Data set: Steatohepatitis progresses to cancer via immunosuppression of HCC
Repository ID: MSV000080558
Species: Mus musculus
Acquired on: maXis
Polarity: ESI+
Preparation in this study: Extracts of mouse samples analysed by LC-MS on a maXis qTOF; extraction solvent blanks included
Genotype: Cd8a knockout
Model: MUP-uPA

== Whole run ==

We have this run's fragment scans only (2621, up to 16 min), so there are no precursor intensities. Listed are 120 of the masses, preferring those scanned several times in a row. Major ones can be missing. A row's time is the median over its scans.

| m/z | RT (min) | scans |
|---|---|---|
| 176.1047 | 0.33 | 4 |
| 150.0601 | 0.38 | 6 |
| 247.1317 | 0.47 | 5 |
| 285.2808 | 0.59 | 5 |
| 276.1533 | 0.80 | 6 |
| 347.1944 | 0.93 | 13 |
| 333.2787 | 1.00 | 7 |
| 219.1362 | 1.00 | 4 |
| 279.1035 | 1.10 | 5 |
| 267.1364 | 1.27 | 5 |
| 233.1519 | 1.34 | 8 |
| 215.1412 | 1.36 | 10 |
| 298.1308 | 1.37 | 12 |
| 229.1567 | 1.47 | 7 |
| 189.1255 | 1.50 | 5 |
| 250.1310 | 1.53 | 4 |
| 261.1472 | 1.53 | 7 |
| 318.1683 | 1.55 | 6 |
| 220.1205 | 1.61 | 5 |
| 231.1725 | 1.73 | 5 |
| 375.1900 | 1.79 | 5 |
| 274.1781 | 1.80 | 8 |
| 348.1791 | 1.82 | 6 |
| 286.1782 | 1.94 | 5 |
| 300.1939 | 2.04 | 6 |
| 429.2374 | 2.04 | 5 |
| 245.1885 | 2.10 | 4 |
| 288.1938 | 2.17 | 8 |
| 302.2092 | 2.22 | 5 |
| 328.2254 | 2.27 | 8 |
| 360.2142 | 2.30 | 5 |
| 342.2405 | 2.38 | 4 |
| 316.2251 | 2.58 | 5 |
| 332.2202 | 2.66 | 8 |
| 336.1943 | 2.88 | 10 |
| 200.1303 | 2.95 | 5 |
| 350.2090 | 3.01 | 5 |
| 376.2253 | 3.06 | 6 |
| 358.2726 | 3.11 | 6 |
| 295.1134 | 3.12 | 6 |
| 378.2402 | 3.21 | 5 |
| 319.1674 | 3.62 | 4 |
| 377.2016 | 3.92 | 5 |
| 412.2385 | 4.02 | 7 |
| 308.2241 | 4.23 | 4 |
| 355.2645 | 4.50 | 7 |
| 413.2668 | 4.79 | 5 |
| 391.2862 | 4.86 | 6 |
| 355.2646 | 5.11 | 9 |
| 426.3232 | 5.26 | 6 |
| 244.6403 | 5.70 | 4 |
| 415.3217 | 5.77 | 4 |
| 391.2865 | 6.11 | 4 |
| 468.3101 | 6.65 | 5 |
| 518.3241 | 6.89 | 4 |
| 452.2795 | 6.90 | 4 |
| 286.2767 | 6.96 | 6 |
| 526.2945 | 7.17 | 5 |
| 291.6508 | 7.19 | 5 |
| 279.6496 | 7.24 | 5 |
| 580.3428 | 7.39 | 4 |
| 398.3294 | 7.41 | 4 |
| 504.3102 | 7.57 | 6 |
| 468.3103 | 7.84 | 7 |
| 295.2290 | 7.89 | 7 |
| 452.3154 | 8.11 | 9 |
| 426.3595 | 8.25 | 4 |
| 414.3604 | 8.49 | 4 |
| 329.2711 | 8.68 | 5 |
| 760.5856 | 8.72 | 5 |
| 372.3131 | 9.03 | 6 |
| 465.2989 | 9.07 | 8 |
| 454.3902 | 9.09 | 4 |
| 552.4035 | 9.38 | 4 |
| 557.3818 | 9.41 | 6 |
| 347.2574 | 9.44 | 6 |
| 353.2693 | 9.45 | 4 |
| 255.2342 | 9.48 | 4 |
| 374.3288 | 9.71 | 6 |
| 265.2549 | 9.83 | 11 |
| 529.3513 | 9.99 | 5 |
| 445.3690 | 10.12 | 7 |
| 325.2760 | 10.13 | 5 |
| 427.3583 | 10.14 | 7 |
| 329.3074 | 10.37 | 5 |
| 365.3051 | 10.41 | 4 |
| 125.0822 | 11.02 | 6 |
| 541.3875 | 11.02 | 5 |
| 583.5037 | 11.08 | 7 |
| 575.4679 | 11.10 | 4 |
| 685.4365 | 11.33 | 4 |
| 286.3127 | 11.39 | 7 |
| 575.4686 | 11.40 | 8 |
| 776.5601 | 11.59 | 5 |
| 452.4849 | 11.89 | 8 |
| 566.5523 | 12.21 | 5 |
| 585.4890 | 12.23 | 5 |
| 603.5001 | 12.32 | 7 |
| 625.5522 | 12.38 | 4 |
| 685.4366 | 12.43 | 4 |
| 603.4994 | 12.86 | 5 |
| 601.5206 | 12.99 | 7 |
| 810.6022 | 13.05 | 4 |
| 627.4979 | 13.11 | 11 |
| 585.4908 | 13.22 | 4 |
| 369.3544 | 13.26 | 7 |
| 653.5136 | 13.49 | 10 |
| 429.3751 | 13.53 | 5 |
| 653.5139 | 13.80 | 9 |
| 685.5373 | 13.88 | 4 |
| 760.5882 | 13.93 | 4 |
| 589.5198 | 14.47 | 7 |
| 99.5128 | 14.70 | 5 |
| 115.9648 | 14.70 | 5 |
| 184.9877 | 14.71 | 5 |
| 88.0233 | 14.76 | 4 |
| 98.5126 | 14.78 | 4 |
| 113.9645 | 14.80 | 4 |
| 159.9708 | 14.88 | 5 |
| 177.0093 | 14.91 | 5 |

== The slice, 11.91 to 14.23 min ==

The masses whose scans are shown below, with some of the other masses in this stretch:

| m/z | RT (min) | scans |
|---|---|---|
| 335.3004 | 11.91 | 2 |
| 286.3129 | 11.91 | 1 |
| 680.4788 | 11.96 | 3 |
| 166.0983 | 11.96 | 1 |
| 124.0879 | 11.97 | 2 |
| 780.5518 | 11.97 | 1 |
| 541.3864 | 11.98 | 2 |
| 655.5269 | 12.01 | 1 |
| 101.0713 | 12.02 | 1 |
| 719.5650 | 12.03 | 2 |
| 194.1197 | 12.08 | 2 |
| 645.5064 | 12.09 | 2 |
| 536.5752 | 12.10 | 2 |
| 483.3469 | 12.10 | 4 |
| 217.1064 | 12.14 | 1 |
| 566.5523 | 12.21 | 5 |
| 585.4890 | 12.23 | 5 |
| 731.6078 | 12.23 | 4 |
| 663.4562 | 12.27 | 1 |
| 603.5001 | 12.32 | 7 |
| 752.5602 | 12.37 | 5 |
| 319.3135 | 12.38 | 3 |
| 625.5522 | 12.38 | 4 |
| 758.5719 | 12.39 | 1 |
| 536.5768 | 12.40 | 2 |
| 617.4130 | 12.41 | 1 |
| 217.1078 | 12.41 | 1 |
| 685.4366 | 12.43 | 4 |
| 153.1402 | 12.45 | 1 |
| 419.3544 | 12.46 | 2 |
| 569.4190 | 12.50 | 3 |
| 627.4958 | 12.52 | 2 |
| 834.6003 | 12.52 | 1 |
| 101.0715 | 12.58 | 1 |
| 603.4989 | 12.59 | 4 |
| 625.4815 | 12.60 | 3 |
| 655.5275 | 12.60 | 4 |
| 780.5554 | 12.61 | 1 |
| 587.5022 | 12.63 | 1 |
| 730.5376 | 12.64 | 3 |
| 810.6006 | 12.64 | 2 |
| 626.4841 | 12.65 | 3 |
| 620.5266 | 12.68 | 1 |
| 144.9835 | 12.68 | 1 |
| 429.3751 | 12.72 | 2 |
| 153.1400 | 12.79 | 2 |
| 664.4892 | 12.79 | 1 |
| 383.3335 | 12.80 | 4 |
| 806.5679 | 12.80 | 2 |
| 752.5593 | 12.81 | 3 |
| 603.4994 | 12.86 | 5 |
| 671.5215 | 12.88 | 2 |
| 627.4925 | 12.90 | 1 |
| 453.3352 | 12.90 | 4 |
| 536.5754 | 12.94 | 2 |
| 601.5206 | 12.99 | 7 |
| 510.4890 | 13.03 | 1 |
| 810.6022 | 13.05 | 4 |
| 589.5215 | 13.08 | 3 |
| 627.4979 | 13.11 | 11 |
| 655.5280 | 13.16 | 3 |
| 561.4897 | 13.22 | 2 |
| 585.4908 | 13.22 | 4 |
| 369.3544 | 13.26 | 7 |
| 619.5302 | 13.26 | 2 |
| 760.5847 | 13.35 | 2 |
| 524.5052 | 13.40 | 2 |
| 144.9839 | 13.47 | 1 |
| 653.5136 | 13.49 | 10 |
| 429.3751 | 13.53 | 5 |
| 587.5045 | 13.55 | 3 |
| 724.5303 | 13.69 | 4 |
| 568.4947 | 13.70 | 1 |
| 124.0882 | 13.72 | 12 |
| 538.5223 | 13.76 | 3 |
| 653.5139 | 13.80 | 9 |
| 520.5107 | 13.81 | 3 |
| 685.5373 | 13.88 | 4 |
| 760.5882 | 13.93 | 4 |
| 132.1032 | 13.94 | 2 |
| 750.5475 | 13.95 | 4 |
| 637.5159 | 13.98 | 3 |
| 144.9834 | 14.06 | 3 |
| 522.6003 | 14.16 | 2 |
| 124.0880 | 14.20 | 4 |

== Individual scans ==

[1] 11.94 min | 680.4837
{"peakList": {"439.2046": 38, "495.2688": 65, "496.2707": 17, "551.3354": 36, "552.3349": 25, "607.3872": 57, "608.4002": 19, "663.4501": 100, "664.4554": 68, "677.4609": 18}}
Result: Best ion formula, uncertain: C42H67NO4P+. Confidence 0.86. Likely class: Organic phosphoric acids and derivatives.
Fragment ions: 439.2046 = C26H32O4P+ | 495.2688 = C30H40O4P+ | 663.4501 = C42H64O4P+ (NH3 lost) | 664.4554 = C41H63NO4P+ (CH4 lost)

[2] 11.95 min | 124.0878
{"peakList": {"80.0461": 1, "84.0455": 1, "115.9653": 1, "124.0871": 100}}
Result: The ion is C6H10N3+. This scan alone may not settle the call.

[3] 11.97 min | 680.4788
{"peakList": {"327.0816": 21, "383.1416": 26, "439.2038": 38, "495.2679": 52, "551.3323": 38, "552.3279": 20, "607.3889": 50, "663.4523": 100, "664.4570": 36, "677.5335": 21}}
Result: Best ion formula, uncertain: C42H67NO4P+. Confidence 0.84. Likely class: Organic phosphoric acids and derivatives. This scan alone may not settle the call.
Fragment ions: 383.1416 = C22H24O4P+ | 439.2038 = C26H32O4P+ | 495.2679 = C30H40O4P+ | 551.3323 = C34H48O4P+ | 552.3279 = C33H47NO4P+ | 607.3889 = C38H56O4P+ (C4H11N lost) | 663.4523 = C42H64O4P+ (NH3 lost)

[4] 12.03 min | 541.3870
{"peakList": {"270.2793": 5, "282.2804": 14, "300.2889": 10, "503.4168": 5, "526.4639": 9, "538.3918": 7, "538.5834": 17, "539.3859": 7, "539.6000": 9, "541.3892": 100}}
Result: Best ion formula, uncertain: C34H53O5+. This scan alone may not settle the call.

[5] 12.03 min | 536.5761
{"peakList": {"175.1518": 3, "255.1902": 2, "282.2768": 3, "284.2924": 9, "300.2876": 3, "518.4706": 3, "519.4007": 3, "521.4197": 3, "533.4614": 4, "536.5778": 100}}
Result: Best ion formula, uncertain: C36H74NO+. This scan alone may not settle the call.

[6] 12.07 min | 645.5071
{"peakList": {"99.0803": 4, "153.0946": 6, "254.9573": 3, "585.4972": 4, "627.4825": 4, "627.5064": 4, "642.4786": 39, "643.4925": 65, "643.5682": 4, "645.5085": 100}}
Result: Best ion formula, uncertain: C40H69O6+. This scan alone may not settle the call.

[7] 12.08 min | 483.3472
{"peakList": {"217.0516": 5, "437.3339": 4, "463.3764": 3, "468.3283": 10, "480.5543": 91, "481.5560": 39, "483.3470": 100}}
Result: Best ion formula, uncertain: C31H47O4+. This scan alone may not settle the call.

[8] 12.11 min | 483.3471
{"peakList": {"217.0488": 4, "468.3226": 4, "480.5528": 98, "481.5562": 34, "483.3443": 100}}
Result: Best ion formula, uncertain: C31H47O4+. This scan alone may not settle the call. Much of the strong signal is not assigned to this ion.

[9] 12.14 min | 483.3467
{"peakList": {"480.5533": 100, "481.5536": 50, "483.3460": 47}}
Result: Best ion formula, uncertain: C31H47O4+. This scan alone may not settle the call. Much of the strong signal is not assigned to this ion.

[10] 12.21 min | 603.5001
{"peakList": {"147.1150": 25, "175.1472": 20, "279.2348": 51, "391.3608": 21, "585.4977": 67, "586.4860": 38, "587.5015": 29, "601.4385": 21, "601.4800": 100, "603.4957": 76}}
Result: Best ion formula, uncertain: C38H67O5+.

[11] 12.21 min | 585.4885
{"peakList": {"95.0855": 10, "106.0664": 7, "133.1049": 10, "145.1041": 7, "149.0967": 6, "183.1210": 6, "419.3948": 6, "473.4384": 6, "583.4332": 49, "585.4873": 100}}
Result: Best ion formula, uncertain: C38H65O4+. This scan alone may not settle the call.

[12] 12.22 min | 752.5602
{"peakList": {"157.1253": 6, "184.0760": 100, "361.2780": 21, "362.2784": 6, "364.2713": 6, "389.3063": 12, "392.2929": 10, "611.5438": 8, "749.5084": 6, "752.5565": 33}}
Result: Best ion formula, uncertain: C43H79NO7P+. Confidence 0.75. Likely class: Glycerophospholipids.
Fragment ions: 184.0760 = C12H10NO+ | 389.3063 = C25H41O3+ | 611.5438 = C41H71O3+ | 752.5565 = C43H79NO7P+ precursor

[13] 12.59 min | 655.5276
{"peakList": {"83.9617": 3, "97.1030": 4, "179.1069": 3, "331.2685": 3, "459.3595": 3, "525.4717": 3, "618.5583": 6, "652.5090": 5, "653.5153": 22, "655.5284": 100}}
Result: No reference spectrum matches. Formula candidates: C37H71N2O7+, score 0.11.

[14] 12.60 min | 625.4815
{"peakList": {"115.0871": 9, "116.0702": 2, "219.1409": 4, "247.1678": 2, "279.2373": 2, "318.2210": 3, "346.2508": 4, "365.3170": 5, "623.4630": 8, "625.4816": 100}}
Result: Best ion formula, uncertain: C40H65O5+. This scan alone may not settle the call.

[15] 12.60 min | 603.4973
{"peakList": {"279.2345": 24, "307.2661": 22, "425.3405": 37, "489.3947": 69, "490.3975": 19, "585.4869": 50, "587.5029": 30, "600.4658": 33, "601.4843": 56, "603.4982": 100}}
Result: The ion is C38H67O5+. This scan alone may not settle the call. Confidence 0.93.
Fragment ions: 279.2345 = C18H31O2+ | 307.2661 = C20H35O2+ | 489.3947 = C31H53O4+ | 585.4869 = C38H65O4+ (H2O lost) | 603.4982 = C38H67O5+ precursor
Chance of each structure for C38H66O5 [M+H]+: 1-(3-hexadecanoyl-2,4,6-trihydroxyphenyl)hexadecan-1-one, CCCCCCCCCCCCCCCC(=O)c1c(O)cc(O)c(C(=O)CCCCCCCCCCCCCCC)c1O, p=0.25 | none of these, p=0.75

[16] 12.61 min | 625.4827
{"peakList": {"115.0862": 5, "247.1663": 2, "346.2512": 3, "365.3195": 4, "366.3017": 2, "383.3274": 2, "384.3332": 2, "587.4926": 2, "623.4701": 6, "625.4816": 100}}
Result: Best ion formula, uncertain: C40H65O5+. This scan alone may not settle the call.

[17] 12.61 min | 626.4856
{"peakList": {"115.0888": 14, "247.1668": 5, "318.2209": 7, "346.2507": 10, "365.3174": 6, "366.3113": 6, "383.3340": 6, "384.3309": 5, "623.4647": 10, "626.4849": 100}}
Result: Best ion formula, uncertain: C40H65O5+. What was isolated is the M+1 isotope of that ion.

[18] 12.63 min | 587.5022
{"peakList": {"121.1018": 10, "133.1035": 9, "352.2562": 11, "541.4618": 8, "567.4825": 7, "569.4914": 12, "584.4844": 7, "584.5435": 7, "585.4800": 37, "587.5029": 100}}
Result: Best ion formula, uncertain: C38H67O4+. This scan alone may not settle the call.

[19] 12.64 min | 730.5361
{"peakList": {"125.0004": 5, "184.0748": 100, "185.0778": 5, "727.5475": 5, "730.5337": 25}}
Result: Ion C40H77NO8P+, likely [M+H]+ of C40H76NO8P; structure open. Confidence 0.95. Likely class: Glycerophospholipids.
Fragment ions: 125.0004 = C2H6O4P+ | 730.5337 = C40H77NO8P+ precursor

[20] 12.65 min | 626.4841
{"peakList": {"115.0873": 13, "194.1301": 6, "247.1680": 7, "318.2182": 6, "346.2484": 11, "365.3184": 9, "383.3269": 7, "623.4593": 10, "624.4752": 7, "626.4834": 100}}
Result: Best ion formula, uncertain: C40H65O5+. What was isolated is the M+1 isotope of that ion.

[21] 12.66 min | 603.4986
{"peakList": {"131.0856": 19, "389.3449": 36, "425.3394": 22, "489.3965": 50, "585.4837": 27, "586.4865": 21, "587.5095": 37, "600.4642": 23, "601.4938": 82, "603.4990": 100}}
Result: Best ion formula, uncertain: C38H67O5+.

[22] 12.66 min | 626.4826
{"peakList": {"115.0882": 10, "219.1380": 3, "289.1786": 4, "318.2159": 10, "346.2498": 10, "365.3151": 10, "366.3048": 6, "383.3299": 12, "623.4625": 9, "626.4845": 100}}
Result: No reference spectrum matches. Formula: undetermined. Low-mass fragments fit 115.0882 C5H11N2O+.

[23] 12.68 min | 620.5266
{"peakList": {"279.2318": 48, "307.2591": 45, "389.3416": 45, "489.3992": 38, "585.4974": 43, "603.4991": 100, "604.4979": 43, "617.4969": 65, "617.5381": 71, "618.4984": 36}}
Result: Best ion formula, uncertain: C38H70NO5+.

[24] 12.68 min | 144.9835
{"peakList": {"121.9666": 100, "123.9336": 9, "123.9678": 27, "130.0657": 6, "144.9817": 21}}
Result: Best ion formula, uncertain: C5H2N2NaS+. Much of the strong signal is not assigned to this ion.

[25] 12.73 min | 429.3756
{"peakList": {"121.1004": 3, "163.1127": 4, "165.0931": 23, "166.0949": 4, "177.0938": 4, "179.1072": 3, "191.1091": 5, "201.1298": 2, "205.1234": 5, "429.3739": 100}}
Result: The ion is C29H49O2+.

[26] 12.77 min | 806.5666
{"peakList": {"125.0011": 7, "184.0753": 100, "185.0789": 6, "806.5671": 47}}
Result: Ion C46H81NO8P+, likely [M+H]+ of C46H80NO8P; structure open. Confidence 0.92. Likely class: Glycerophospholipids.
Fragment ions: 125.0011 = C2H6O4P+ | 806.5671 = C46H81NO8P+ precursor

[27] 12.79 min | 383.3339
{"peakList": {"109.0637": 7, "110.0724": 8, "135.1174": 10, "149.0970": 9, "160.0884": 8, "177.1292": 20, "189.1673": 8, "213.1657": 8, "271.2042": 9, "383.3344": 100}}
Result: Best ion formula, uncertain: C27H43O+. This scan alone may not settle the call. Confidence 0.83.
Fragment ions: 109.0637 = C7H9O+ | 135.1174 = C10H15+ | 149.0970 = C10H13O+ | 177.1292 = C12H17O+ | 213.1657 = C16H21+ | 271.2042 = C19H27O+ | 383.3344 = C27H43O+ precursor
Chance of each structure: alfacalcidol, C=C1C(=CC=C2CCCC3(C)C2CCC3C(C)CCCC(C)C)CC(O)CC1O as [M+H-H2O]+, p=0.08 | CC(C)CCCC(C)C1CC=C2C3=C(CCC21C)C1(C)CCC(=O)CC1CC3 as [M+H]+, p=0.07 | CC(C)CCCC(C)C1CCC2=C3CC=C4CC(=O)CCC4(C)C3CCC21C as [M+H]+, p=0.04 | none of these, p=0.81

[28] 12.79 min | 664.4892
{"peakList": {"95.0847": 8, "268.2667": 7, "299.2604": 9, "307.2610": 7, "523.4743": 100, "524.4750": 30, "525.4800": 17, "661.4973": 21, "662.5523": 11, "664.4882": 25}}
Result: Best ion formula, uncertain: C35H71NO8P+. Confidence 0.75. Likely class: Glycerophospholipids.
Fragment ions: 95.0847 = C7H11+ | 268.2667 = C17H34NO+ | 299.2604 = C18H35O3+ | 523.4743 = C33H63O4+ | 664.4882 = C35H71NO8P+ precursor

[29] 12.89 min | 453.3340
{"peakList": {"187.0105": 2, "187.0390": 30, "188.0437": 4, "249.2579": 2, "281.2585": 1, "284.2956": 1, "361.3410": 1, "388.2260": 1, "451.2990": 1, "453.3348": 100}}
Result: Best ion formula, uncertain: C30H45O3+. This scan alone may not settle the call. Confidence 0.69.
Fragment ions: 187.0390 = C11H7O3+ | 249.2579 = C18H33+ | 453.3348 = C30H45O3+ precursor

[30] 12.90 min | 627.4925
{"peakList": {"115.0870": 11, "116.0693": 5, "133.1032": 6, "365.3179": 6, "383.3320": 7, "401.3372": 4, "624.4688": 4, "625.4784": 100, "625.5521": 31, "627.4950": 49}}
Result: Best ion formula, uncertain: C38H68NaO5+. This scan alone may not settle the call.

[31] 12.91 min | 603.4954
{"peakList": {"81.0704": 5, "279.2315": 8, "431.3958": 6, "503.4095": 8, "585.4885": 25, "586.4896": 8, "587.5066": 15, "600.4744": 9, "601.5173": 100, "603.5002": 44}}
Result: The ion is C38H67O5+. This scan alone may not settle the call.

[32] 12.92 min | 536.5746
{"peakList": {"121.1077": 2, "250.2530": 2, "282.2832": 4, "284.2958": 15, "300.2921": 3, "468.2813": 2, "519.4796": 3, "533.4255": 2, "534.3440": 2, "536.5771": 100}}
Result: Best ion formula, uncertain: C36H74NO+. This scan alone may not settle the call.

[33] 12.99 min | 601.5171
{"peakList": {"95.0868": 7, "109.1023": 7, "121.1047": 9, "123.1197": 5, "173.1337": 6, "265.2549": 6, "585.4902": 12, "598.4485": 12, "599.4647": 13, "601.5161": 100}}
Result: Best ion formula, uncertain: C39H69O4+. This scan alone may not settle the call.

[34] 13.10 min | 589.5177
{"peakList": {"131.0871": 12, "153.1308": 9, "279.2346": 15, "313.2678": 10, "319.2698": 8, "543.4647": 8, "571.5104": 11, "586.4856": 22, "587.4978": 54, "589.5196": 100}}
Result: Best ion formula, uncertain: C38H69O4+. This scan alone may not settle the call.

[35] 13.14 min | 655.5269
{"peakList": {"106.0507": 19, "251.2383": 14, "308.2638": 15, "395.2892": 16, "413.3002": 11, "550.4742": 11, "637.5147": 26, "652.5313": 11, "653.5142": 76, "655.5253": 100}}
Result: Ion C37H71N2O7+, likely [M+H]+ of C37H70N2O7; structure open.

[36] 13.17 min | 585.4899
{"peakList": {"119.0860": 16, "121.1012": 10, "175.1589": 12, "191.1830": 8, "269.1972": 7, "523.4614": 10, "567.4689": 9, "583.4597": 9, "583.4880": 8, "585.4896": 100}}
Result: The ion is C38H65O4+. This scan alone may not settle the call.

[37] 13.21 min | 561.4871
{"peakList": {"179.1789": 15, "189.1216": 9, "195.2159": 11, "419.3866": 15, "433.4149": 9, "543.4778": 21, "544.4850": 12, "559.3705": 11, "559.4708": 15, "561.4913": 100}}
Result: Best ion formula, uncertain: C36H65O4+. This scan alone may not settle the call.

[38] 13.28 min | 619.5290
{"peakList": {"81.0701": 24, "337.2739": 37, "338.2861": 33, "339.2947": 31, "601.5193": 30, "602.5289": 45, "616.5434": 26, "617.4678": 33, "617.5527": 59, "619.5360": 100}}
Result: Best ion formula, uncertain: C39H71O5+. Much of the strong signal is not assigned to this ion.

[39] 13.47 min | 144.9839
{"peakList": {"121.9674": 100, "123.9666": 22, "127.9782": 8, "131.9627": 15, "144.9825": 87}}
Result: Best ion formula, uncertain: C5H2N2NaS+. This scan alone may not settle the call. Much of the strong signal is not assigned to this ion.

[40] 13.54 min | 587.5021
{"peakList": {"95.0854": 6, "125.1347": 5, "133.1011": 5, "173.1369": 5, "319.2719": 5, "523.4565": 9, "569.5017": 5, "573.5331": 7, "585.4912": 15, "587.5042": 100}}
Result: Best ion formula, uncertain: C38H67O4+. This scan alone may not settle the call.

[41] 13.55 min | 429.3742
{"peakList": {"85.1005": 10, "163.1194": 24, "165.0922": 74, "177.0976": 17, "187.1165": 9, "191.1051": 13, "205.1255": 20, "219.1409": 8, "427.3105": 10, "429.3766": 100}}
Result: The ion is C29H49O2+.

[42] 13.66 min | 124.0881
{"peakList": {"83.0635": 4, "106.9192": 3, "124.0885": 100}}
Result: The ion is C6H10N3+. This scan alone may not settle the call.

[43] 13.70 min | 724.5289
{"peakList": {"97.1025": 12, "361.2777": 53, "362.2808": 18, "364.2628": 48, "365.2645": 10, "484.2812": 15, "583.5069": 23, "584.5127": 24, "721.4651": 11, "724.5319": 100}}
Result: Ion C41H75NO7P+, likely [M+H]+ of C41H74NO7P; structure open. Confidence 0.99. Likely class: Glycerophospholipids.
Fragment ions: 97.1025 = C7H13+ | 484.2812 = C25H43NO6P+ | 583.5069 = C39H67O3+ | 724.5319 = C41H75NO7P+ precursor

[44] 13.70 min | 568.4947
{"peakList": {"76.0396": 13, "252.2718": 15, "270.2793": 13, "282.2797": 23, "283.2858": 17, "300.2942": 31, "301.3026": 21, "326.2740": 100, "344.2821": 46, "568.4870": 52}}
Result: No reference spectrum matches. Formula: undetermined. Low-mass fragments fit 76.0396 C2H6NO2+.

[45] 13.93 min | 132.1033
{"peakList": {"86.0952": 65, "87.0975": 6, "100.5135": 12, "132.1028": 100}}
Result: Ion C6H14NO2+, likely [M+H]+ of C6H13NO2; structure open. Confidence 0.90. Likely class: Carboxylic acids and derivatives. This scan alone may not settle the call.
Fragment ions: 86.0952 = C5H12N+ (CH2O2 lost) | 132.1028 = C6H14NO2+ precursor
Chance of each structure for C6H13NO2 [M+H]+: Leucine, CC(C)CC(N)C(=O)O, p=0.45 | Isoleucine, CCC(C)C(N)C(=O)O, p=0.07 | none of these, p=0.48

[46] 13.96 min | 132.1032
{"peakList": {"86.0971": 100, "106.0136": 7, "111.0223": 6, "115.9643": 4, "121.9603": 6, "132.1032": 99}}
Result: Ion C6H14NO2+, likely [M+H]+ of C6H13NO2; structure open. Confidence 0.88. Likely class: Carboxylic acids and derivatives.
Fragment ions: 86.0971 = C5H12N+ (CH2O2 lost) | 132.1032 = C6H14NO2+ precursor

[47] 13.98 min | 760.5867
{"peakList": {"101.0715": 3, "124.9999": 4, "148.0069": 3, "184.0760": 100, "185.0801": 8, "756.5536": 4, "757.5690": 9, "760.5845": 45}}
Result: Ion C42H83NO8P+, likely [M+H]+ of C42H82NO8P; structure open. Confidence 0.89. Likely class: Glycerophospholipids.
Fragment ions: 184.0760 = C12H10NO+ | 760.5845 = C42H83NO8P+ precursor

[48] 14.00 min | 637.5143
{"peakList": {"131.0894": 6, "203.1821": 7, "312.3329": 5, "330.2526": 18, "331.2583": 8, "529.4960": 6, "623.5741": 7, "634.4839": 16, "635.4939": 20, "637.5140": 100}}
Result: Best ion formula, uncertain: C40H70NaO4+. Another ion of the same compound would help confirm this.

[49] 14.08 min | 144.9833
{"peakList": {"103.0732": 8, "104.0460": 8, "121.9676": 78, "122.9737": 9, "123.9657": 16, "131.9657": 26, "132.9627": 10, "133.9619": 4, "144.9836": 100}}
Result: Best ion formula, uncertain: C5H2N2NaS+. This scan alone may not settle the call. Much of the strong signal is not assigned to this ion.

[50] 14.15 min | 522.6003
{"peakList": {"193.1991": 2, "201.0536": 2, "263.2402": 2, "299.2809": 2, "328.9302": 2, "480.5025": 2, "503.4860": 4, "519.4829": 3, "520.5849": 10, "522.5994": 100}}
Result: Best ion formula, uncertain: C36H76N+.

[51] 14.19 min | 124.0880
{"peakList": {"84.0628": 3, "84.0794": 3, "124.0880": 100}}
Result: Best ion formula, uncertain: C6H10N3+. May be an in-source fragment.

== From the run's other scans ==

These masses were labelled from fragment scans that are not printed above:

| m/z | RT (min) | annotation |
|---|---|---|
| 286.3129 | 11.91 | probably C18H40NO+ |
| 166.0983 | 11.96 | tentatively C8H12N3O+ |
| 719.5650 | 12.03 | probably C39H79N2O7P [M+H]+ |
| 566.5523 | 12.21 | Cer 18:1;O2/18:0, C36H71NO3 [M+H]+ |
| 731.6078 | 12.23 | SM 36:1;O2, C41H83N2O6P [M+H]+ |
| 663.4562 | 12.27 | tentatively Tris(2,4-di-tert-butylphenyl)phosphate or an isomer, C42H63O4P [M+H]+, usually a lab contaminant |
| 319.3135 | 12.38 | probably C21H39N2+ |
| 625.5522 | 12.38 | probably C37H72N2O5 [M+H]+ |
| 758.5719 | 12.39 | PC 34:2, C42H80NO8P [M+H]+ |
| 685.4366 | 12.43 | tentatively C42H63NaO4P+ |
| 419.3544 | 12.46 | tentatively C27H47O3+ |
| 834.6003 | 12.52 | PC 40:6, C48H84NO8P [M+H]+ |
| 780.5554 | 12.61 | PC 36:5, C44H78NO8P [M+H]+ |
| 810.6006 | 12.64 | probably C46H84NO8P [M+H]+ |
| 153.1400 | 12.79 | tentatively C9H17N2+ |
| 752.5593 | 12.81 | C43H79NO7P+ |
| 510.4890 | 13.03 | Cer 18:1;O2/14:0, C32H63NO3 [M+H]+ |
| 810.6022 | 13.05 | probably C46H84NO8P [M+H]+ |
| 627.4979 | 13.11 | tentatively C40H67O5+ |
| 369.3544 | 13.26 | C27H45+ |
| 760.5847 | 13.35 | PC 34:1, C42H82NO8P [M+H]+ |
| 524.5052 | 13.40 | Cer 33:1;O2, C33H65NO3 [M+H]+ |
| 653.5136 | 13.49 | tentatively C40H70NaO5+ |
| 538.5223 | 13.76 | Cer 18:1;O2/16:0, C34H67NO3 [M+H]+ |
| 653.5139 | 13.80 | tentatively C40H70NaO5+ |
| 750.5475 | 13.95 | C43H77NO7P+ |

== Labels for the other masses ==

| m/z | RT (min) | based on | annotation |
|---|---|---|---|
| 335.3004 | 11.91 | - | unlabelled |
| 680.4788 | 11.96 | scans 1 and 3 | tentatively C42H67NO4P+ |
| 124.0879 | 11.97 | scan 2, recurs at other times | probably C6H10N3+ (perhaps background, or a peak's tail) |
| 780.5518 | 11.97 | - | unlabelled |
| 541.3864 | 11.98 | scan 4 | tentatively C34H53O5+ |
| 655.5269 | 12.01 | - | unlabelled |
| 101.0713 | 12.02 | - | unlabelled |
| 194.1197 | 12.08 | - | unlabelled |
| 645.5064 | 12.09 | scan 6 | tentatively C40H69O6+ |
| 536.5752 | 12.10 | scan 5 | tentatively C36H74NO+ |
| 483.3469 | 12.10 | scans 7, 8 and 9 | tentatively C31H47O4+ |
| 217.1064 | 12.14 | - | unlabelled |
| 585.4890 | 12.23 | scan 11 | tentatively C38H65O4+ |
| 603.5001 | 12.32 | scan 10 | tentatively C38H67O5+ |
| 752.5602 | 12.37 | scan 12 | tentatively C43H79NO7P+ |
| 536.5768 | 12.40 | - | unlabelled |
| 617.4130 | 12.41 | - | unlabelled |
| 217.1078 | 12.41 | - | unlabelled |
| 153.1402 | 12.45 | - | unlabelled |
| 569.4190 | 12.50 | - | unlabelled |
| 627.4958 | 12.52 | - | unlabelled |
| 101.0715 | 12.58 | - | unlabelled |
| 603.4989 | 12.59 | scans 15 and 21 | probably C38H67O5+ |
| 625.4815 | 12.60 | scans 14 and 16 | tentatively C40H65O5+ |
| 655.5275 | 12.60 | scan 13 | unlabelled |
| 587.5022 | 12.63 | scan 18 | tentatively C38H67O4+ |
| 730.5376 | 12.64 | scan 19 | probably C40H76NO8P [M+H]+ |
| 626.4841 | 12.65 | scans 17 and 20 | perhaps an isotope peak of C40H65O5+ |
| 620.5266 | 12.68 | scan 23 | tentatively C38H70NO5+ |
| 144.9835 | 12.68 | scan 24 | tentatively C5H2N2NaS+ (the spectrum may be mixed) |
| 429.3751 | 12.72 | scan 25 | probably C29H49O2+ |
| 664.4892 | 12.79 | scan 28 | tentatively C35H71NO8P+ |
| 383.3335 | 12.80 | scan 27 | tentatively C27H43O+ |
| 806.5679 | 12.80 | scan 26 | probably C46H80NO8P [M+H]+ |
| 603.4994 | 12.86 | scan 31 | probably C38H67O5+ |
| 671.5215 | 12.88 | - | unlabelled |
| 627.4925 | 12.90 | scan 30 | tentatively C38H68NaO5+ |
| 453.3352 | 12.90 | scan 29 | tentatively C30H45O3+ |
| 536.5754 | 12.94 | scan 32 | tentatively C36H74NO+ |
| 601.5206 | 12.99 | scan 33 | tentatively C39H69O4+ |
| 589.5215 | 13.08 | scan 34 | tentatively C38H69O4+ |
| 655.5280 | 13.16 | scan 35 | probably C37H70N2O7 [M+H]+ |
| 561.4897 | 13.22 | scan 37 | tentatively C36H65O4+ |
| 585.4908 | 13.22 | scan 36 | probably C38H65O4+ |
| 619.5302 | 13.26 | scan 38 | tentatively C39H71O5+ (the spectrum may be mixed) |
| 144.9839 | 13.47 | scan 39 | tentatively C5H2N2NaS+ (the spectrum may be mixed) |
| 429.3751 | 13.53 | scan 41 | probably C29H49O2+ |
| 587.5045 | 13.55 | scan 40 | tentatively C38H67O4+ |
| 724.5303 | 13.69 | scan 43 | probably C41H74NO7P [M+H]+ |
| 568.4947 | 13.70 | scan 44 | unlabelled |
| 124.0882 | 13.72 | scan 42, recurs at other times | probably C6H10N3+ (perhaps background, or a peak's tail) |
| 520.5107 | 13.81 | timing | probably [M+H-H2O]+ of the molecule that gives 538.5223 (Cer 18:1;O2/16:0) |
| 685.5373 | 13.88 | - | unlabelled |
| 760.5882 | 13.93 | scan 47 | probably C42H82NO8P [M+H]+ |
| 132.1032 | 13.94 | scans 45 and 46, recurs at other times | probably C6H13NO2 [M+H]+ (perhaps background, or a peak's tail) |
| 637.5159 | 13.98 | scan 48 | tentatively C40H70NaO4+ |
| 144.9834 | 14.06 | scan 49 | tentatively C5H2N2NaS+ (the spectrum may be mixed) |
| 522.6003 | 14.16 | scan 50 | tentatively C36H76N+ |
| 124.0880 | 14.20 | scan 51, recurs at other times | tentatively C6H10N3+ (perhaps background, or a peak's tail) |

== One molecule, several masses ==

- At 13.76 min, 2 masses probably come from one molecule, Cer 18:1;O2/16:0 (C34H67NO3): 538.5223 [M+H]+ and 520.5107 [M+H-H2O]+.